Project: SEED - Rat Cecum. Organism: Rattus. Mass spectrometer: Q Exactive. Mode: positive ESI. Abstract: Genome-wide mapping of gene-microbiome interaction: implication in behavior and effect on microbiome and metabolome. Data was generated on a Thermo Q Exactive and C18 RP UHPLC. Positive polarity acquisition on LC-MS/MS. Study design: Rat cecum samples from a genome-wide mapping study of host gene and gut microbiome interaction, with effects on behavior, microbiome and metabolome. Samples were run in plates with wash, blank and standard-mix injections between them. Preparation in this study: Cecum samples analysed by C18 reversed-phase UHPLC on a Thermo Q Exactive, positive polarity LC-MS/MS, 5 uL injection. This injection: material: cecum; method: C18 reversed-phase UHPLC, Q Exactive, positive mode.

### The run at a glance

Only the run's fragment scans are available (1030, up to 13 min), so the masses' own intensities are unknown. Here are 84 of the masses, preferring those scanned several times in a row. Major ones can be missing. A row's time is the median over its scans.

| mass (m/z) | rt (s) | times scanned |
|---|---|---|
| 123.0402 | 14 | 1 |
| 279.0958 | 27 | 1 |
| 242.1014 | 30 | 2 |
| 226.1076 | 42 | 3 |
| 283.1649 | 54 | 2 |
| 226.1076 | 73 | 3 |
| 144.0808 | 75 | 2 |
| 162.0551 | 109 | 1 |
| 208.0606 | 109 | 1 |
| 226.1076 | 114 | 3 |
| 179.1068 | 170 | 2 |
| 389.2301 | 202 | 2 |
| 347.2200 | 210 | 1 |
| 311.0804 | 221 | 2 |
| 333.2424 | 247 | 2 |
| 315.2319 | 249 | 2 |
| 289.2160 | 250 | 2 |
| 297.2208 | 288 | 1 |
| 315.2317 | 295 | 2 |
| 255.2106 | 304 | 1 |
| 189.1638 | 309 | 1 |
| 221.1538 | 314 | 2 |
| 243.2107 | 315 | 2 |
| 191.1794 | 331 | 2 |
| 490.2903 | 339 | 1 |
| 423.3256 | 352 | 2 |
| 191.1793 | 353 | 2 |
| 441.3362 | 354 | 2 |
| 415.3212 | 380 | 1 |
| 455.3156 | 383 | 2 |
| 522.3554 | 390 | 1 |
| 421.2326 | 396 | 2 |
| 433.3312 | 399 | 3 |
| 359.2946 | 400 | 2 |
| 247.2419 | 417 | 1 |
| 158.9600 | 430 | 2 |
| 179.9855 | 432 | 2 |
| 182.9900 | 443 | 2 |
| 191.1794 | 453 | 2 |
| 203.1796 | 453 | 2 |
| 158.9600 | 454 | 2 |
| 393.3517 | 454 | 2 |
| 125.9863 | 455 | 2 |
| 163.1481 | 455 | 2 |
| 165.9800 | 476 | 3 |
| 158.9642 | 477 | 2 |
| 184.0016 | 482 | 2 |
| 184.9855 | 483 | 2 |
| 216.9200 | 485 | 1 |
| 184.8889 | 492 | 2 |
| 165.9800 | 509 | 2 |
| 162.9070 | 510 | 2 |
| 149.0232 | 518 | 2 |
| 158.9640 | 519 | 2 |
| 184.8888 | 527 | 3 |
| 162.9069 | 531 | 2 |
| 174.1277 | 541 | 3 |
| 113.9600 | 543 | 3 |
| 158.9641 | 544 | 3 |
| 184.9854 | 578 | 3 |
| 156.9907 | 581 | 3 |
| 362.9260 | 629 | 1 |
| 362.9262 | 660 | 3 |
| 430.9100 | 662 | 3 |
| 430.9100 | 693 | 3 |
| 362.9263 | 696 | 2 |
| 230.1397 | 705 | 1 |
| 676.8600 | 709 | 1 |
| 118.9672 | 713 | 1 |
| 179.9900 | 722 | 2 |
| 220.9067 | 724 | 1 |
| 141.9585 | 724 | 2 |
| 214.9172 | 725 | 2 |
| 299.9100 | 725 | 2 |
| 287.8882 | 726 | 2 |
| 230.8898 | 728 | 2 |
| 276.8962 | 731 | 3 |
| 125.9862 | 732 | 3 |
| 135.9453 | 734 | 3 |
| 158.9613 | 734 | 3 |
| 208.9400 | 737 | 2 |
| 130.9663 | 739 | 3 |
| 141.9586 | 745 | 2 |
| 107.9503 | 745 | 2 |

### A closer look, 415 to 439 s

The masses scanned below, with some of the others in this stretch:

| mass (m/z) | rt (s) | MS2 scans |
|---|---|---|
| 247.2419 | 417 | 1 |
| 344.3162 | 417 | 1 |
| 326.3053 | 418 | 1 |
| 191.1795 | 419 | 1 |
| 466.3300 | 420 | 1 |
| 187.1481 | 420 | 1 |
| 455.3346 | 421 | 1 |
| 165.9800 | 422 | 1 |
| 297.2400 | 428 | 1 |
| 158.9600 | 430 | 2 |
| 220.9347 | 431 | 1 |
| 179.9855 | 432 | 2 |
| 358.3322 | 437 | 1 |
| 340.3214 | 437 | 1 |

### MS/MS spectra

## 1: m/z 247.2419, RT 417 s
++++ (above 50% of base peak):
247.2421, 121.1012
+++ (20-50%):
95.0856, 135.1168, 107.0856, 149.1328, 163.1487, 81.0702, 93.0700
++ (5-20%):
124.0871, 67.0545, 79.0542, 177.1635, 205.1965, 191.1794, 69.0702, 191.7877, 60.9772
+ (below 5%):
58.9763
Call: Composition C18H31+; not identified further.
Peaks:
- 67.0545 C5H7+
- 69.0702 C5H9+
- 79.0542 C6H7+
- 81.0702 C6H9+
- 93.0700 C7H9+
- 95.0856 C7H11+
- 107.0856 C8H11+
- 121.1012 C9H13+
- 135.1168 C10H15+
- 149.1328 C11H17+ loss of C7H14
- 163.1487 C12H19+ loss of C6H12
- 177.1635 C13H21+ loss of C5H10
- 191.1794 C14H23+ loss of C4H8
- 247.2421 C18H31+ precursor

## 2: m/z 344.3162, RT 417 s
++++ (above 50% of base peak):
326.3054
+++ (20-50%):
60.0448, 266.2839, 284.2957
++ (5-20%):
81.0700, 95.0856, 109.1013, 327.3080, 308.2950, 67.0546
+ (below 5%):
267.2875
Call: [M+H]+ of Cer 20:0;O2, C20H41NO3.
Peaks:
- 60.0448 C2H6NO+
- 67.0546 C5H7+
- 81.0700 C6H9+
- 95.0856 C7H11+
- 109.1013 C8H13+
- 266.2839 C18H36N+ loss of C2H6O3
- 284.2957 C18H38NO+ loss of C2H4O2
- 308.2950 C20H38NO+ loss of 2 H2O
- 326.3054 C20H40NO2+ loss of H2O

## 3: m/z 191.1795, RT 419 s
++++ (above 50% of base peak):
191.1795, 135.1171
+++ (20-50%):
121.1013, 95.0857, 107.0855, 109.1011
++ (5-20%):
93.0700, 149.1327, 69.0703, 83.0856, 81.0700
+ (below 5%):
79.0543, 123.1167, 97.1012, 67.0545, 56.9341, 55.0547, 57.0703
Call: Composition C14H23+; not identified further.
Peaks:
- 55.0547 C4H7+
- 57.0703 C4H9+
- 67.0545 C5H7+
- 69.0703 C5H9+
- 79.0543 C6H7+
- 81.0700 C6H9+
- 83.0856 C6H11+
- 93.0700 C7H9+ loss of C7H14
- 95.0857 C7H11+ loss of C7H12
- 97.1012 C7H13+ loss of C7H10
- 107.0855 C8H11+ loss of C6H12
- 109.1011 C8H13+ loss of C6H10
- 121.1013 C9H13+ loss of C5H10
- 123.1167 C9H15+ loss of C5H8
- 135.1171 C10H15+ loss of C4H8
- 149.1327 C11H17+ loss of C3H6
- 191.1795 C14H23+ precursor

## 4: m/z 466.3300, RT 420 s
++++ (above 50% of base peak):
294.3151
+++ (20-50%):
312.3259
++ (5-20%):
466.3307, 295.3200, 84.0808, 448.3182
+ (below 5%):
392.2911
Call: Ion C23H49NO6P+, likely [M+H]+ of C23H48NO6P; structure open.
Structure candidates for C23H48NO6P [M+H]+, most likely first:
- CCCCCCCCC=CCCCCCCCCNCCOP(=O)(O)OCC(O)CO (in silico) 0.09
- something else 0.91
Peaks:
- 84.0808 C5H10N+
- 294.3151 C20H40N+
- 312.3259 C20H42NO+
- 448.3182 C23H47NO5P+ loss of H2O
- 466.3307 C23H49NO6P+ precursor

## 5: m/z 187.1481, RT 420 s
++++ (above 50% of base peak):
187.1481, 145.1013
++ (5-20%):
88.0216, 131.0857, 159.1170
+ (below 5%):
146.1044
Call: Composition C14H19+; not identified further.
Peaks:
- 131.0857 C10H11+ loss of C4H8
- 145.1013 C11H13+ loss of C3H6
- 159.1170 C12H15+ loss of C2H4
- 187.1481 C14H19+ precursor

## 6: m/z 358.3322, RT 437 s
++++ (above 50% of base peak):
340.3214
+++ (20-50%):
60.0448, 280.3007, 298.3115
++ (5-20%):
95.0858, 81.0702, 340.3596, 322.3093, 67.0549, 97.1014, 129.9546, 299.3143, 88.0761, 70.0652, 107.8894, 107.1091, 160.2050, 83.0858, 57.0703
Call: [M+H]+ of Cer 21:0;O2, C21H43NO3.
Peaks:
- 57.0703 C4H9+
- 60.0448 C2H6NO+
- 67.0549 C5H7+
- 70.0652 C4H8N+
- 81.0702 C6H9+
- 83.0858 C6H11+
- 88.0761 C4H10NO+
- 95.0858 C7H11+
- 97.1014 C7H13+
- 280.3007 C19H38N+ loss of C2H6O3
- 298.3115 C19H40NO+ loss of C2H4O2
- 340.3214 C21H42NO2+ loss of H2O

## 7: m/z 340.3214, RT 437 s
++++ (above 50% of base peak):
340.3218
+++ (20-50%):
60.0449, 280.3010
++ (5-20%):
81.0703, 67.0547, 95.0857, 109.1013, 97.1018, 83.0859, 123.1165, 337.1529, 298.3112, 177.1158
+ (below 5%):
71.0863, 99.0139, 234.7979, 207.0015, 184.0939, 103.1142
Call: Appears at about the same time as scan 6, and the two masses fit one molecule, C21H43NO3, as [M+H]+ there and [M+H-H2O]+ here. That would make the ion C21H42NO2+.
Peaks:
- 60.0449 C2H6NO+
- 67.0547 C5H7+
- 71.0863 C5H11+
- 81.0703 C6H9+
- 83.0859 C6H11+
- 95.0857 C7H11+
- 97.1018 C7H13+
- 109.1013 C8H13+
- 123.1165 C9H15+
- 280.3010 C19H38N+ loss of C2H4O2
- 298.3112 C19H40NO+ loss of C2H2O
- 340.3218 C21H42NO2+ precursor

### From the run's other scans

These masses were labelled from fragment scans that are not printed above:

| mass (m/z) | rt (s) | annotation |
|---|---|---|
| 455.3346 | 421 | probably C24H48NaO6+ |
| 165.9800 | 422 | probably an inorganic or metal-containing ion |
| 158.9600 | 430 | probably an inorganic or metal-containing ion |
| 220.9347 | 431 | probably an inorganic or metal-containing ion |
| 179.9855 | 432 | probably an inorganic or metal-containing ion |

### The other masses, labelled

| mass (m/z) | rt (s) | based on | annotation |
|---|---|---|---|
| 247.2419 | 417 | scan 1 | C18H31+ |
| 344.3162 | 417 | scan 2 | Cer 20:0;O2, C20H41NO3 [M+H]+ |
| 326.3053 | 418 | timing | probably [M+H-H2O]+ of the molecule that gives 344.3162 (Cer 20:0;O2) |
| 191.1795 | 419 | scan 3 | C14H23+ |
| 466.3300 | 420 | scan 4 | probably C23H48NO6P [M+H]+ |
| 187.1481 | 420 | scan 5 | C14H19+ |
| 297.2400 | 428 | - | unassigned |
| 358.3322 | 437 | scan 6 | Cer 21:0;O2, C21H43NO3 [M+H]+ |
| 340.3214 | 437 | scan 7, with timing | probably [M+H-H2O]+ of the molecule that gives 358.3322 (Cer 21:0;O2) |

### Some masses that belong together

- At 417 s, 2 masses probably come from one molecule, Cer 20:0;O2 (C20H41NO3): 344.3162 [M+H]+ and 326.3053 [M+H-H2O]+.
- At 437 s, 2 masses probably come from one molecule, Cer 21:0;O2 (C21H43NO3): 358.3322 [M+H]+ and 340.3214 [M+H-H2O]+.